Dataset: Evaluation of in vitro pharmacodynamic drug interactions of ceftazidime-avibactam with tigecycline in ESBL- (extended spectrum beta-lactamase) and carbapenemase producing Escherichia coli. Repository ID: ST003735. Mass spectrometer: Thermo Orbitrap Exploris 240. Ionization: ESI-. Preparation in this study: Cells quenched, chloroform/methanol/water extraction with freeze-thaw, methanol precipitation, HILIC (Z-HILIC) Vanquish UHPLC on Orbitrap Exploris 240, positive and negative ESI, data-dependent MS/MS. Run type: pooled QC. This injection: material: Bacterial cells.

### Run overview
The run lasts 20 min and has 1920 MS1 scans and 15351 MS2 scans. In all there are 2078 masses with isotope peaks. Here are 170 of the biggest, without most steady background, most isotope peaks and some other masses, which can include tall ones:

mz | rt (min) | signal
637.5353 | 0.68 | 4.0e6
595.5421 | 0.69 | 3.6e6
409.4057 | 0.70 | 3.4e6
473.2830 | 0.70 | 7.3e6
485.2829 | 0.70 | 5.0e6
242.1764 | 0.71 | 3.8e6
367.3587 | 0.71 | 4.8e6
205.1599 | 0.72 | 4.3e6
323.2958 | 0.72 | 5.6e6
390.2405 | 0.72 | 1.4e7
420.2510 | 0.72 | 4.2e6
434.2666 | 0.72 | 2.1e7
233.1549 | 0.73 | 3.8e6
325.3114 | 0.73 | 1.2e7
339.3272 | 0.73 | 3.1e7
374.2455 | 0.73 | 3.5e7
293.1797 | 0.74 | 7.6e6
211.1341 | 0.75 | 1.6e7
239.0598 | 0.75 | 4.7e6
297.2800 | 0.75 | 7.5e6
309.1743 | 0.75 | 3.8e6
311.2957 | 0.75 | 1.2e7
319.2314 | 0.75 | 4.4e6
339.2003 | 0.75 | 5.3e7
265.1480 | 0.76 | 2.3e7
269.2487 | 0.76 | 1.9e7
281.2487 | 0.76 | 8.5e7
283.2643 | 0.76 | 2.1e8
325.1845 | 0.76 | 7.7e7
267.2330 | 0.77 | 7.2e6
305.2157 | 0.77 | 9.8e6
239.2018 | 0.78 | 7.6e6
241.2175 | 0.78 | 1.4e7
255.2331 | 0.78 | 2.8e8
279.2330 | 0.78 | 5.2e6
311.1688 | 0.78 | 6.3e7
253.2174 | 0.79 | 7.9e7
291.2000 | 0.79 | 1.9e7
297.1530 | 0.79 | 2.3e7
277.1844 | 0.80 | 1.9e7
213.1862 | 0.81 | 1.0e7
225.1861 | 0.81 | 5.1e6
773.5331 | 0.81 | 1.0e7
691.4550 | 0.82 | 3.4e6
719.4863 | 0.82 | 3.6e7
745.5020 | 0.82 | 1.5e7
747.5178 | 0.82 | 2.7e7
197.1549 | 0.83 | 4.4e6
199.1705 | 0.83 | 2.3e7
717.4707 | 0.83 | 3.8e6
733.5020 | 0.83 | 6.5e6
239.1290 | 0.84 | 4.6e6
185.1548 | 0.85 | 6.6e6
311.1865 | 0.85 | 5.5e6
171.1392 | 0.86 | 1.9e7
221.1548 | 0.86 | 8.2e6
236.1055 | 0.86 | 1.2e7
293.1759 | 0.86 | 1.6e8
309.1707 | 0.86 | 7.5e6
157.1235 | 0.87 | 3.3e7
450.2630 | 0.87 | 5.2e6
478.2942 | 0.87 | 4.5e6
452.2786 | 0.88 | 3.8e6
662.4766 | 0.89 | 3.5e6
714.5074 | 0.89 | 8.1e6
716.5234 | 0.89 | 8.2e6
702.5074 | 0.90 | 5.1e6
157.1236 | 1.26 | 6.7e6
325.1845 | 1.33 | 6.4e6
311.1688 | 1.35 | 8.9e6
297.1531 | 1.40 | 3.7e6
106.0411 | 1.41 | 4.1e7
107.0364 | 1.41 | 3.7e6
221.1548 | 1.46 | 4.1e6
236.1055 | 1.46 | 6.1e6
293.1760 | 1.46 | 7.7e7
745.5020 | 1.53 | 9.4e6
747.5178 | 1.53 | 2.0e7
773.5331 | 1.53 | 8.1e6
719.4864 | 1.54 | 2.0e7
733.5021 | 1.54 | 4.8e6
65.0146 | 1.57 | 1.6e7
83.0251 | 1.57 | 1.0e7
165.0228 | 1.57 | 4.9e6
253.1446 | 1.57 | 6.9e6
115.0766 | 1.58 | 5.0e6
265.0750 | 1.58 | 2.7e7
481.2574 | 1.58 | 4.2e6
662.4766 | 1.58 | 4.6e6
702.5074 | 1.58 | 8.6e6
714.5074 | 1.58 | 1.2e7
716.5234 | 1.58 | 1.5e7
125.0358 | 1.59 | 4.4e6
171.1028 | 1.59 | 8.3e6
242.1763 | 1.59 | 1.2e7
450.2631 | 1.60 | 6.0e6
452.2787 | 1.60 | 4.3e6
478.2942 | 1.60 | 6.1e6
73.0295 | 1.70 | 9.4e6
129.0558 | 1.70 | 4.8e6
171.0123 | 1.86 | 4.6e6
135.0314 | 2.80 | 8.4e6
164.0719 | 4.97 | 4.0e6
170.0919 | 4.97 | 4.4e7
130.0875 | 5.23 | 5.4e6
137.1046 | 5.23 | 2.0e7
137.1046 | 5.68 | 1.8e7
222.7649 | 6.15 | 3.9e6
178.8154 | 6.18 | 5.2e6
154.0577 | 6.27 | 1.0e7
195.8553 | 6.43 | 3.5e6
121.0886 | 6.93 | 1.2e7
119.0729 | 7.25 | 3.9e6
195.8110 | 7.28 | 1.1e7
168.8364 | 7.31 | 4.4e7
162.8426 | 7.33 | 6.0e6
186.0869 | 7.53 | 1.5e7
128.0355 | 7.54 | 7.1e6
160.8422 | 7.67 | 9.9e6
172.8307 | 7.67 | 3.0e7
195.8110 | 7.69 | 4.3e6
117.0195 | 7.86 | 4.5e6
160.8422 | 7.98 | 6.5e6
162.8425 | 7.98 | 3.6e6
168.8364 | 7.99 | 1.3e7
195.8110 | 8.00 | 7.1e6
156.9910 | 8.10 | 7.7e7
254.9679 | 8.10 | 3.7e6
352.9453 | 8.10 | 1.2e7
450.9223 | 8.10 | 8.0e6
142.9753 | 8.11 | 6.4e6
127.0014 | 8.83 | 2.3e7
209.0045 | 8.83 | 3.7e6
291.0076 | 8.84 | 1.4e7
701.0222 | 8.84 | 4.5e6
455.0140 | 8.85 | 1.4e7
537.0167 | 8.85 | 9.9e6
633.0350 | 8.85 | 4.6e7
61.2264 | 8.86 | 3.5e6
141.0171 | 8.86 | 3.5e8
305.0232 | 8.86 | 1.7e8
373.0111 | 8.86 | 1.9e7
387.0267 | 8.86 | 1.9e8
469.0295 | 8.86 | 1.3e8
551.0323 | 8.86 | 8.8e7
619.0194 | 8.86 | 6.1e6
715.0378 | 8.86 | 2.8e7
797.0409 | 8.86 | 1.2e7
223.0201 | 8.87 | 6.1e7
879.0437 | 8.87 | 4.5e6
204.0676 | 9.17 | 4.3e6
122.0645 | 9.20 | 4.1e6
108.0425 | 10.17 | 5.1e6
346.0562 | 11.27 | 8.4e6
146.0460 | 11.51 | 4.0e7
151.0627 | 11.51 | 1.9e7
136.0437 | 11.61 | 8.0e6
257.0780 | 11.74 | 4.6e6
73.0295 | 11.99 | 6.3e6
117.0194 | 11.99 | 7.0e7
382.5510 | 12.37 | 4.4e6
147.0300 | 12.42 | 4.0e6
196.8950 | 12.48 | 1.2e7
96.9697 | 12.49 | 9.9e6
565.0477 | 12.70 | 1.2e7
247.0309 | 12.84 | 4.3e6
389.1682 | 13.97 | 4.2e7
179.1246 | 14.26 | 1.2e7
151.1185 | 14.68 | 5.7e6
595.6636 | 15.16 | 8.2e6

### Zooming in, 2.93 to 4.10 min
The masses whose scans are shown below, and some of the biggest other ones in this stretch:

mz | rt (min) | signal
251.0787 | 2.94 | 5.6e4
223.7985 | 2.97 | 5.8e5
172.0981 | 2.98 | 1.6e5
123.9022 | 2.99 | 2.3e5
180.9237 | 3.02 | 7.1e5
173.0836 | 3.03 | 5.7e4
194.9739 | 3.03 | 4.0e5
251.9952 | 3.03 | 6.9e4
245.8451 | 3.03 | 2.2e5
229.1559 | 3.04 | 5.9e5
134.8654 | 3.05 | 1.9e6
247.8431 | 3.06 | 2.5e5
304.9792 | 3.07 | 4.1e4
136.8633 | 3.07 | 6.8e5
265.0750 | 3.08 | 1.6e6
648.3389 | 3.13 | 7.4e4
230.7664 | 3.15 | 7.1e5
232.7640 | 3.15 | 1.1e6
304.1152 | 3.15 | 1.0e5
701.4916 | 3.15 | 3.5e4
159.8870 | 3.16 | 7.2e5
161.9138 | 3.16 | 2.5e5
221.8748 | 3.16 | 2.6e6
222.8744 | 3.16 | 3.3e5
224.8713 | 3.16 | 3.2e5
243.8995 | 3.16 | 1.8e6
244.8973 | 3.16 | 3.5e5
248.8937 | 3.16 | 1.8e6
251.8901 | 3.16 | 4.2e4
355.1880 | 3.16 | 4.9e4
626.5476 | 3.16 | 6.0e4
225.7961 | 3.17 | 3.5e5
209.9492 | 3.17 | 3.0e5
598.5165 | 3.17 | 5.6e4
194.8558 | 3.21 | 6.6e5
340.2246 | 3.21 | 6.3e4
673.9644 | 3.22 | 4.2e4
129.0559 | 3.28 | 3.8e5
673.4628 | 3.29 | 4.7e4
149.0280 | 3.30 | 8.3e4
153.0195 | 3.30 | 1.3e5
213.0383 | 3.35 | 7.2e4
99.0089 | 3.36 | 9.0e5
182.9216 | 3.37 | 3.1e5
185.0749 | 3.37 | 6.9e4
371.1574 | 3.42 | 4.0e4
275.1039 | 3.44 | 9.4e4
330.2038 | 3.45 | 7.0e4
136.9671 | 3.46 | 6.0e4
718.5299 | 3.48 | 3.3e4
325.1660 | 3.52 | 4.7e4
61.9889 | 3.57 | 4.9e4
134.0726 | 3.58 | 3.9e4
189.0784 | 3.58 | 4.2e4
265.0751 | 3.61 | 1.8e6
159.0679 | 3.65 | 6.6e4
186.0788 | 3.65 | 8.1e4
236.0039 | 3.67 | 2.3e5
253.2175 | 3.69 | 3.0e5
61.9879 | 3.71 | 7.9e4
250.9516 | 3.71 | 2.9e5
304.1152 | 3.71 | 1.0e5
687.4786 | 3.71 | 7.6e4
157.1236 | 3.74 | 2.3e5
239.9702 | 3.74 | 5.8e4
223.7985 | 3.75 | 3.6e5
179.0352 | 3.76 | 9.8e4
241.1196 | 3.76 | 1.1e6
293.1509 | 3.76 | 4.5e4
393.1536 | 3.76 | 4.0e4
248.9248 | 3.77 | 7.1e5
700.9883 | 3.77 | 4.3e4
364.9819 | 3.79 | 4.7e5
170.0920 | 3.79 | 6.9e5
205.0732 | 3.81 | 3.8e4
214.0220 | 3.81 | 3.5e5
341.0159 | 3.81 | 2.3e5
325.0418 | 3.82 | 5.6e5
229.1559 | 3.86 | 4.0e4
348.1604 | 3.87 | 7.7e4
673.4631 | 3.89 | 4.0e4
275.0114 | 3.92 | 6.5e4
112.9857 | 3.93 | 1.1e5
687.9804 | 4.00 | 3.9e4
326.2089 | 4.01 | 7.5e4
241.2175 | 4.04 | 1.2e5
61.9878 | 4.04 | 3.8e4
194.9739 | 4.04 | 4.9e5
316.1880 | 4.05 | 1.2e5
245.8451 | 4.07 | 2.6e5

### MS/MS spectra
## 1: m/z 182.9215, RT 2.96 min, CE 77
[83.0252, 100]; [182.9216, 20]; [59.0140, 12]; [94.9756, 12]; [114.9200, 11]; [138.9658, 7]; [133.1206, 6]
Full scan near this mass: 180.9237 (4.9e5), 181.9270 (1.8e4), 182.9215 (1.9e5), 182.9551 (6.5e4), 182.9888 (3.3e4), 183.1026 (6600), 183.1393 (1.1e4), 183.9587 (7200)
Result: No confident formula. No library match.

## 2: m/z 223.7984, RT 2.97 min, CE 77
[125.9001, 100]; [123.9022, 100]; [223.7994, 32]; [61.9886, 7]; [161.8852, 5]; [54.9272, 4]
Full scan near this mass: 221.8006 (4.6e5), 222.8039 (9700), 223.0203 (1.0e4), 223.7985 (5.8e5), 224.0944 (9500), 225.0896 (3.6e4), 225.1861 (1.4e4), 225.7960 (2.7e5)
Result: Reads as inorganic or metal-containing ion. (p = 0.80)

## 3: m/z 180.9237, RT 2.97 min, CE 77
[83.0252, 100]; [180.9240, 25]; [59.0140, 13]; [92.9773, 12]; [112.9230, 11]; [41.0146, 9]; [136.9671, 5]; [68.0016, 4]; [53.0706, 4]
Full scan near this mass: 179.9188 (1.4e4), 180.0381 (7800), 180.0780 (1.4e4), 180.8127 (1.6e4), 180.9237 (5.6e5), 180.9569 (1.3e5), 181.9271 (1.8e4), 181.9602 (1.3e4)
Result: No confident formula. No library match.

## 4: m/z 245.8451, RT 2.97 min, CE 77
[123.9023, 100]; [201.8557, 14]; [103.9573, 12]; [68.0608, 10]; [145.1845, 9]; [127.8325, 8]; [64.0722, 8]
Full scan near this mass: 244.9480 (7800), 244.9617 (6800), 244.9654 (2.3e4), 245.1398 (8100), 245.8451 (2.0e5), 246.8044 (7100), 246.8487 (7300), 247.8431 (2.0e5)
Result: Reads as inorganic or metal-containing ion. (p = 0.80)

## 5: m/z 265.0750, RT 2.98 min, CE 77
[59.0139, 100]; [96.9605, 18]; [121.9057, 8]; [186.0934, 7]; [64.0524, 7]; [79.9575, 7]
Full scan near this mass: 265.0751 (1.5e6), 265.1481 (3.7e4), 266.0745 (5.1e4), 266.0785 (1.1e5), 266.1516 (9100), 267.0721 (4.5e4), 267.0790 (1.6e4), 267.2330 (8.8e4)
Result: Likely formula C10H18O6S ([M-H]-, ion C10H17O6S-). This scan alone may not settle the call. (p = 0.73).
Fragment ions:
96.9605 HO4S-
59.0139 C2H3O2-

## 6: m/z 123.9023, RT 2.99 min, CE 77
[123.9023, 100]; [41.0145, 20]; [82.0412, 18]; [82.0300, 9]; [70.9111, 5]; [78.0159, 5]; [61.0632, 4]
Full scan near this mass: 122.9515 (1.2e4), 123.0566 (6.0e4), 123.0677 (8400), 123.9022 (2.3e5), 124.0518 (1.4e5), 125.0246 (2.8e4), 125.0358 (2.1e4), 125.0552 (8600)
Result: No confident formula. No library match.

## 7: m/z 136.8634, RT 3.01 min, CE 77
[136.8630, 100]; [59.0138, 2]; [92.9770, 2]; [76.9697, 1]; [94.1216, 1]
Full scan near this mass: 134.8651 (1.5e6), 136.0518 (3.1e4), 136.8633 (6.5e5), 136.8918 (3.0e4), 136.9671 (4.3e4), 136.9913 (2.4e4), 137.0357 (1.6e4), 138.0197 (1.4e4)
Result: Reads as inorganic or metal-containing ion. This scan alone may not settle the call. (p = 0.78)

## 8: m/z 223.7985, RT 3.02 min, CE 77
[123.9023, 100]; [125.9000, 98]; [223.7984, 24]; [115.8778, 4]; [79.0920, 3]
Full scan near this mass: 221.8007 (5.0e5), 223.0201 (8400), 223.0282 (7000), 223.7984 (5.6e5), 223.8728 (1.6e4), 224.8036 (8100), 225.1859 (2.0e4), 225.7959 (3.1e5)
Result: Reads as inorganic or metal-containing ion. (p = 0.65)

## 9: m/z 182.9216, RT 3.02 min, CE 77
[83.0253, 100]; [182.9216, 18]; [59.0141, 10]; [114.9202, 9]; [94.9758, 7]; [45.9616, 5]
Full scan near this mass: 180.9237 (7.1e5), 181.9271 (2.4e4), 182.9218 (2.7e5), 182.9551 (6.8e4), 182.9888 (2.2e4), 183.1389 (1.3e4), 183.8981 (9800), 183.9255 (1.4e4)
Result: No confident formula. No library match.

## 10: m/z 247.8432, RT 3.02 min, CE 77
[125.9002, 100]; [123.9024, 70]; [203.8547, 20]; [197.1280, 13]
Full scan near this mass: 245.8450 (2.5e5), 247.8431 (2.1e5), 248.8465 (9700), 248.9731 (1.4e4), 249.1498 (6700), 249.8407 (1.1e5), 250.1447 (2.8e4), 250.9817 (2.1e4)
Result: Reads as inorganic or metal-containing ion. (p = 0.80)

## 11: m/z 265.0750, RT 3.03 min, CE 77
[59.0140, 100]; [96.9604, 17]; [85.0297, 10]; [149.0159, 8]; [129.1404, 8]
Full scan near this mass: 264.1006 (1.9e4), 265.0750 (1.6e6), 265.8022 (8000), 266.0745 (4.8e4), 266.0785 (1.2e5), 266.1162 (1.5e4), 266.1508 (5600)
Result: Likely formula C10H18O6S ([M-H]-, ion C10H17O6S-). This scan alone may not settle the call. (p = 0.72).
Fragment ions:
96.9604 HO4S-
85.0297 C4H5O2-
59.0140 C2H3O2-

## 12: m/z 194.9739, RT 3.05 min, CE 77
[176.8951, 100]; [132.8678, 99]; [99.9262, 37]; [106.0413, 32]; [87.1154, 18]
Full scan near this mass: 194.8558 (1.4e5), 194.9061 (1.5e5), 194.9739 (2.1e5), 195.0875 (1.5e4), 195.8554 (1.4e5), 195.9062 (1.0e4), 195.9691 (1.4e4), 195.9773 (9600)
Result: Reads as inorganic or metal-containing ion. (p = 0.80) The spectrum may be mixed.

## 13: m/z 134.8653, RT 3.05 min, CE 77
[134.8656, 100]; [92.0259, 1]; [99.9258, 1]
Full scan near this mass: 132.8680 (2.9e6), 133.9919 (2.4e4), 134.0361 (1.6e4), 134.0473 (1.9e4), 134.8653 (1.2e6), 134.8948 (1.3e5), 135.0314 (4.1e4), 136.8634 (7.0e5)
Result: Reads as inorganic or metal-containing ion. This scan alone may not settle the call. (p = 0.78)

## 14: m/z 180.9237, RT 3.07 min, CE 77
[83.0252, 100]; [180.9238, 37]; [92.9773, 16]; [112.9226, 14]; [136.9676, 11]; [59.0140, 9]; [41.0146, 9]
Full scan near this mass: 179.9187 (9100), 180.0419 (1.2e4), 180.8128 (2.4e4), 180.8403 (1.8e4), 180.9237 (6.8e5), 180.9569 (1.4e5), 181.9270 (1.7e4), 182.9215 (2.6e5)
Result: No confident formula. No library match.

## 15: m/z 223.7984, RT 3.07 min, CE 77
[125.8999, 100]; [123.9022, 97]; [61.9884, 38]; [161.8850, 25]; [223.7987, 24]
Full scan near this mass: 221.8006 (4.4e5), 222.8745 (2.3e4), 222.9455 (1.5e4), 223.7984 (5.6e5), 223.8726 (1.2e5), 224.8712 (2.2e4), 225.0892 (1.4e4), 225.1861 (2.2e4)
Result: Reads as inorganic or metal-containing ion. (p = 0.80)

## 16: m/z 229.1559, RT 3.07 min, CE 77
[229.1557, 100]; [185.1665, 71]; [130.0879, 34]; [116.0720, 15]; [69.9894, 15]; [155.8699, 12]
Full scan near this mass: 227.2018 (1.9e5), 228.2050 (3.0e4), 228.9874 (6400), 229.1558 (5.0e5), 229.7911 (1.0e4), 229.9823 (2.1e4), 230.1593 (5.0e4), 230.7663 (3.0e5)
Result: Likely formula C11H22N2O3 ([M-H]-, ion C11H21N2O3-). (p = 0.90).
Chance of each structure for C11H22N2O3 [M-H]-:
Valylleucine, CC(C)CC(NC(=O)C(N)C(C)C)C(=O)O: 0.37
Leucylvaline, CC(C)CC(N)C(=O)NC(C(=O)O)C(C)C: 0.09
H-Ile-Val-OH, CCC(C)C(N)C(=O)NC(C(=O)O)C(C)C: 0.05
not listed: 0.49
Fragment ions:
229.1557 C11H21N2O3- precursor
185.1665 C10H21N2O- (CO2 lost)
130.0879 C6H12NO2- (C5H9NO lost)
116.0720 C5H10NO2-

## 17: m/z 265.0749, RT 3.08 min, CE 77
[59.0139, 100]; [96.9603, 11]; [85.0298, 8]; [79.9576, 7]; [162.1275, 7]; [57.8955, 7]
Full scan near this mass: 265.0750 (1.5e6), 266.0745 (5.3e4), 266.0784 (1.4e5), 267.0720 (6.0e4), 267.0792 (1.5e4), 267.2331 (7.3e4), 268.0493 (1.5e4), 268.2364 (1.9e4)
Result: Likely formula C10H18O6S ([M-H]-, ion C10H17O6S-). This scan alone may not settle the call. (p = 0.74).
Fragment ions:
96.9603 HO4S-
85.0298 C4H5O2-
59.0139 C2H3O2-

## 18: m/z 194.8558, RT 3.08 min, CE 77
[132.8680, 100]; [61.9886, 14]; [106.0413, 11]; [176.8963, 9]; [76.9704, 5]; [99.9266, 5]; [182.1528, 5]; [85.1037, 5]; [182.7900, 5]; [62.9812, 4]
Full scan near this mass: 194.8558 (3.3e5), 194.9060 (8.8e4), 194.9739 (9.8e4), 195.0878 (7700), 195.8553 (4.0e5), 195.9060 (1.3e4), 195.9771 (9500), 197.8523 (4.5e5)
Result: Reads as inorganic or metal-containing ion. (p = 0.80)

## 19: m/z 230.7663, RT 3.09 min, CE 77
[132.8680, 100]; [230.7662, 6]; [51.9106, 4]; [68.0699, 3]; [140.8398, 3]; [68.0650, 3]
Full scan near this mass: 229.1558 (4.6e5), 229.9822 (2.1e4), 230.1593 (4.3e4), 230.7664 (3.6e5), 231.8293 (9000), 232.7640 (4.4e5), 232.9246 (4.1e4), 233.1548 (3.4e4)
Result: Reads as inorganic or metal-containing ion. (p = 0.65)

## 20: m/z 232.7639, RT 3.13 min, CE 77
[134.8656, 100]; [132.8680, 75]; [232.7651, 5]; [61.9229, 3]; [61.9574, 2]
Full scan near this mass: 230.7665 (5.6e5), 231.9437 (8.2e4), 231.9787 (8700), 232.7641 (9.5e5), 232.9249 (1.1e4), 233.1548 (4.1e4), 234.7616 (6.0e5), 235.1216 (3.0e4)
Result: Reads as inorganic or metal-containing ion. (p = 0.65)

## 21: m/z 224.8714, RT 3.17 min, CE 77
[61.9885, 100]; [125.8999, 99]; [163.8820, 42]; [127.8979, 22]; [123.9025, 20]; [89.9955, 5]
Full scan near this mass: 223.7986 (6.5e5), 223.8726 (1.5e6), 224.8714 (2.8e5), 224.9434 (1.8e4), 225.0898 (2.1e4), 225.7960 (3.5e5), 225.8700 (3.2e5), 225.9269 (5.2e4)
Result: Reads as inorganic or metal-containing ion. (p = 0.65)

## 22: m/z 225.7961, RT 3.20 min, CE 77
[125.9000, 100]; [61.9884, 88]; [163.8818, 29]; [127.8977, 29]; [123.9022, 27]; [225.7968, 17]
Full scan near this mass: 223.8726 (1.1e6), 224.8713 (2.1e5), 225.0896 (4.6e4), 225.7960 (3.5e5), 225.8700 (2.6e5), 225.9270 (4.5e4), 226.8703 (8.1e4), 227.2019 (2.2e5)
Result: Reads as inorganic or metal-containing ion. (p = 0.80)

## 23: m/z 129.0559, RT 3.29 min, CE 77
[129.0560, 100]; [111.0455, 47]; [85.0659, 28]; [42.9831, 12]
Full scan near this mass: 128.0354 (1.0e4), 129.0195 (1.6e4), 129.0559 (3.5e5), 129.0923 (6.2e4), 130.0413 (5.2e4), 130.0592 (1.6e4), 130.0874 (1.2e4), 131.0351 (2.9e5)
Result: Composition C6H9O3-; not identified further. (p = 0.99).
Fragment ions:
129.0560 C6H9O3- precursor
111.0455 C6H7O2- (H2O lost)
85.0659 C5H9O- (CO2 lost)

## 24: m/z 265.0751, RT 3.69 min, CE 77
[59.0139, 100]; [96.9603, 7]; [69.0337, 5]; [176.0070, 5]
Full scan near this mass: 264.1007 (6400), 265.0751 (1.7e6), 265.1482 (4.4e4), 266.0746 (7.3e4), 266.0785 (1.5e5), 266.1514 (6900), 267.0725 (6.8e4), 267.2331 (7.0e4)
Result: Best ion formula, uncertain: C10H17O6S-. (p = 0.68).
Fragment ions:
96.9603 HO4S-
69.0337 C4H5O-
59.0139 C2H3O2-

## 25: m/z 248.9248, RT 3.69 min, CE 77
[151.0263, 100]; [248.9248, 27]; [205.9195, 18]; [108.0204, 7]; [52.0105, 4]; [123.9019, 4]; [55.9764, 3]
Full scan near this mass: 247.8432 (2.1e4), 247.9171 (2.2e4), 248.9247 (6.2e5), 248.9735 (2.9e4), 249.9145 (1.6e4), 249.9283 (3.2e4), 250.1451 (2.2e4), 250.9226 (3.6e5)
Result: Mass differences fit HNCO to 205.9195. No confident formula. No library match.

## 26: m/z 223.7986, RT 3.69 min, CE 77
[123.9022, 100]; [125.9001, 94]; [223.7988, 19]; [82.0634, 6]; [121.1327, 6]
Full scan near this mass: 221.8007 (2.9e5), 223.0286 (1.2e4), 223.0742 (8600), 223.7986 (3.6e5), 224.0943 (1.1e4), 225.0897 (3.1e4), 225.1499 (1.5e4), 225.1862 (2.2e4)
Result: Reads as inorganic or metal-containing ion. This scan alone may not settle the call. (p = 0.78)

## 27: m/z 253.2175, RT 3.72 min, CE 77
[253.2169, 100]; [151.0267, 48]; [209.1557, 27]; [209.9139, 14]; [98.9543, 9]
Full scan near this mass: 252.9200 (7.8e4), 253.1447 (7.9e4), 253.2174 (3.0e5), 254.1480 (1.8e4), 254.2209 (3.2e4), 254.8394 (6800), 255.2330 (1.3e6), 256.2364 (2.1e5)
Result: Composition C16H29O2-; not identified further. May be an in-source fragment.

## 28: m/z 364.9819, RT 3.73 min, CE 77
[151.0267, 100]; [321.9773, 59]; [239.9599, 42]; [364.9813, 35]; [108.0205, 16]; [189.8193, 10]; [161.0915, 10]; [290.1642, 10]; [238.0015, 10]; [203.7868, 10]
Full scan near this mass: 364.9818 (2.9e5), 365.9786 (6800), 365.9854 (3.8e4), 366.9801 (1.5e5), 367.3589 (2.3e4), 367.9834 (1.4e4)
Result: Mass differences fit HNCO to 321.9773. No confident formula. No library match.

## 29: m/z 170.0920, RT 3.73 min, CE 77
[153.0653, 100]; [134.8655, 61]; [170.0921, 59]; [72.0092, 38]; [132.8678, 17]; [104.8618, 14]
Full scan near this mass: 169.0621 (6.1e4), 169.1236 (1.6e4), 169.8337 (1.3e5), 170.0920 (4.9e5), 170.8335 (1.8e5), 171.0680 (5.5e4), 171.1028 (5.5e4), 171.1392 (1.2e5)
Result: Mass differences fit NH3 to 153.0653. No confident formula. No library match.

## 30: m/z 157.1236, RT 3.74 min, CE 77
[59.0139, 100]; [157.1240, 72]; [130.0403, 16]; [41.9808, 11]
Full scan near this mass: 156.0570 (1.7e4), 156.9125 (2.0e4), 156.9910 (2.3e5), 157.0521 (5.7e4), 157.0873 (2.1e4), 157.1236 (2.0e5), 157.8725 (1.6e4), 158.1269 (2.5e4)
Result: Likely formula C9H18O2 ([M-H]-, ion C9H17O2-). (p = 0.89) The spectrum may be mixed.
Chance of each structure for C9H18O2 [M-H]-:
Heptyl acetate, CCCCCCCOC(C)=O: 0.26
not listed: 0.74
Fragment ions:
157.1240 C9H17O2- precursor
59.0139 C2H3O2- (C7H14 lost)

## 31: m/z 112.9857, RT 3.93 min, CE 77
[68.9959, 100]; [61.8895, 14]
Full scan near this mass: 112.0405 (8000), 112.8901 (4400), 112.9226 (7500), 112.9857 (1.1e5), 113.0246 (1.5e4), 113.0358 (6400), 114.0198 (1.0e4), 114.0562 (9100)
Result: [M-H]- of C2HF3O2, probably Trifluoroacetic acid, O=C(O)C(F)(F)F. (p = 0.80).
Chance of each structure for C2HF3O2 [M-H]-:
Trifluoroacetic acid, O=C(O)C(F)(F)F: 0.80
not listed: 0.20
Fragment ions:
68.9959 CF3- (CO2 lost)

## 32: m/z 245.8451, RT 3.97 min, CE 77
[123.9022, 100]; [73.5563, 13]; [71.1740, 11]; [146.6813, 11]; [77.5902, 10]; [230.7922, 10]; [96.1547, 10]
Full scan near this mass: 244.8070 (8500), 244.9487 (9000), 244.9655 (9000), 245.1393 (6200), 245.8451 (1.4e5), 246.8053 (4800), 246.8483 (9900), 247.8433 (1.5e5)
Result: Reads as inorganic or metal-containing ion. This scan alone may not settle the call. (p = 0.78)

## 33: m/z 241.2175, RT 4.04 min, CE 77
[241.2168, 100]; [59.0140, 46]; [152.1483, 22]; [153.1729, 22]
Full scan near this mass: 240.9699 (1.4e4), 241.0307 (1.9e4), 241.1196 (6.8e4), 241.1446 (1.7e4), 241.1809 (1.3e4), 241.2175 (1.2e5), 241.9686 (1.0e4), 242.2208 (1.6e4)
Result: Composition C15H29O2-; not identified further. (p = 0.97).
Chance of each structure for C15H30O2 [M-H]-:
Tridecyl acetate, CCCCCCCCCCCCCOC(C)=O: 0.07
11-methyldodecyl acetate, CC(=O)OCCCCCCCCCCC(C)C: 0.04
tridecan-5-yl acetate, CCCCCCCCC(CCCC)OC(C)=O: 0.03
not listed: 0.86
Fragment ions:
241.2168 C15H29O2- precursor
59.0140 C2H3O2-

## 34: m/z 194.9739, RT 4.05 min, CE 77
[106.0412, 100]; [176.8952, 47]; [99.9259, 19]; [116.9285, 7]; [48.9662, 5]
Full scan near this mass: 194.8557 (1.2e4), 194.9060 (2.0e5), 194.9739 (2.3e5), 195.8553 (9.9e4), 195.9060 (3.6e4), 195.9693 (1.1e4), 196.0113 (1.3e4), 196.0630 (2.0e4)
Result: Reads as inorganic or metal-containing ion. This scan alone may not settle the call. (p = 0.78)

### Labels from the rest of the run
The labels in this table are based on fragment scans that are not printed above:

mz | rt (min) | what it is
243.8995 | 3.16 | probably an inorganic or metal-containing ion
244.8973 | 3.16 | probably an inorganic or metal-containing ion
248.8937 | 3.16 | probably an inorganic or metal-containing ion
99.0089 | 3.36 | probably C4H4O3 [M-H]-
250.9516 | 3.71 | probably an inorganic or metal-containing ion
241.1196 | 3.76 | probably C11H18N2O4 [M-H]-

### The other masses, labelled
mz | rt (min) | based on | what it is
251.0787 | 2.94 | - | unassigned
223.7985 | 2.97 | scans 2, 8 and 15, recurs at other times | probably an inorganic or metal-containing ion (perhaps background, or a peak's tail)
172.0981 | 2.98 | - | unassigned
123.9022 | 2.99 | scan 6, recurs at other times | unassigned (perhaps background, or a peak's tail)
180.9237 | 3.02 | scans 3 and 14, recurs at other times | unassigned (perhaps background, or a peak's tail)
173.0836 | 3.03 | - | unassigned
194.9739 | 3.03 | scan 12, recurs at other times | probably an inorganic or metal-containing ion (perhaps background, or a peak's tail)
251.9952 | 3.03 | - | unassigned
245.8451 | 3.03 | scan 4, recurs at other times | probably an inorganic or metal-containing ion (perhaps background, or a peak's tail)
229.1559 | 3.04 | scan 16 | probably C11H22N2O3 [M-H]-
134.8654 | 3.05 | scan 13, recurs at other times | probably an inorganic or metal-containing ion (perhaps background, or a peak's tail)
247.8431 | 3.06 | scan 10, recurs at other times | probably an inorganic or metal-containing ion (perhaps background, or a peak's tail)
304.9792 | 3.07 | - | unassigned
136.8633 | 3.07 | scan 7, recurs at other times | probably an inorganic or metal-containing ion (perhaps background, or a peak's tail)
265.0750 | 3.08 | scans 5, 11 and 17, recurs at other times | probably C10H18O6S [M-H]- (perhaps background, or a peak's tail)
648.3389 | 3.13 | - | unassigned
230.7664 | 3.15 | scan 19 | probably an inorganic or metal-containing ion
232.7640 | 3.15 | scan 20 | probably an inorganic or metal-containing ion
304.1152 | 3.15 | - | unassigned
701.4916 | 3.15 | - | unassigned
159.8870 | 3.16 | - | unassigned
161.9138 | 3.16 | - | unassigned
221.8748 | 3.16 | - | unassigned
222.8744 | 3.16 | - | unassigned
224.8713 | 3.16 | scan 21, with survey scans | probably an isotope peak of 222.8744
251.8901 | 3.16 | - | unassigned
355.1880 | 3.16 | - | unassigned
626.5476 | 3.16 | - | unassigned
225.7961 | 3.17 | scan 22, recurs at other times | probably an inorganic or metal-containing ion (perhaps background, or a peak's tail)
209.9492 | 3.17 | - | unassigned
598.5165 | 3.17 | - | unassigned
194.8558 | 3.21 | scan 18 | probably an inorganic or metal-containing ion
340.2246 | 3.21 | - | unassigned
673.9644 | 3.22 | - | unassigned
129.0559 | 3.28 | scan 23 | C6H9O3-
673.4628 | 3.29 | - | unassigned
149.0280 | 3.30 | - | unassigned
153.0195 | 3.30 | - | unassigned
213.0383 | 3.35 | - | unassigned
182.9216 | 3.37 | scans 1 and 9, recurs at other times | unassigned (perhaps background, or a peak's tail)
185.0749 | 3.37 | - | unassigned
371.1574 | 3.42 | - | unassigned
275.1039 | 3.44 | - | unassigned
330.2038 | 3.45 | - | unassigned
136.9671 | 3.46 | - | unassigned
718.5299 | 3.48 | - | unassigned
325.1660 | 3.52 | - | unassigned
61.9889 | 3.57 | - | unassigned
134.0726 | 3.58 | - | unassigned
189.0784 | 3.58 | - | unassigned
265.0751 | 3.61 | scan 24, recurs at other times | tentatively C10H17O6S- (perhaps background, or a peak's tail)
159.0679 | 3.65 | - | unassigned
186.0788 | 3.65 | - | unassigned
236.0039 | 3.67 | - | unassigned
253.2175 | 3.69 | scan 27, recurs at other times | probably C16H29O2- (perhaps background, or a peak's tail)
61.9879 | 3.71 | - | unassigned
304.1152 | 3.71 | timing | probably [M+NO3]- of the molecule that gives 241.1196 (C11H18N2O4)
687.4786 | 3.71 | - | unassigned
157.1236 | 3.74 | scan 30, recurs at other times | probably C9H18O2 [M-H]- (the spectrum may be mixed) (perhaps background, or a peak's tail)
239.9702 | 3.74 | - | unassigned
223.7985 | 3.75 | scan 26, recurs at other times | probably an inorganic or metal-containing ion (perhaps background, or a peak's tail)
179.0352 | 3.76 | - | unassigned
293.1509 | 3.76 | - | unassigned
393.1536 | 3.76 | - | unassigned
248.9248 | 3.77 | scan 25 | unassigned
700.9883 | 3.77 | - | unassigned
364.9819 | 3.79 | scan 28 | unassigned
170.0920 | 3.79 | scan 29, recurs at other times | unassigned (perhaps background, or a peak's tail)
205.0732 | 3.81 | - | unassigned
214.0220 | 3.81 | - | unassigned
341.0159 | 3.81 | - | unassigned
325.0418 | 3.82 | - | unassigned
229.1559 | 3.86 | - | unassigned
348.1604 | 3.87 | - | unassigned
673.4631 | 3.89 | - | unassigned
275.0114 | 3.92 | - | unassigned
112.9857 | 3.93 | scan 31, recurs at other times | likely Trifluoroacetic acid, C2HF3O2 [M-H]-, usually a lab contaminant (perhaps background, or a peak's tail)
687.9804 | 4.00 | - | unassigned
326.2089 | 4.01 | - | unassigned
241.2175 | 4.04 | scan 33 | C15H29O2-
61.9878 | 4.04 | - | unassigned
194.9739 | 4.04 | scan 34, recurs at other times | probably an inorganic or metal-containing ion (perhaps background, or a peak's tail)
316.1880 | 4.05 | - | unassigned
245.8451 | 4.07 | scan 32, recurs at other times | probably an inorganic or metal-containing ion (perhaps background, or a peak's tail)

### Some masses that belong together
- At 3.76 min, 2 masses probably come from one molecule, C11H18N2O4: 241.1196 [M-H]- and 304.1152 [M+NO3]-.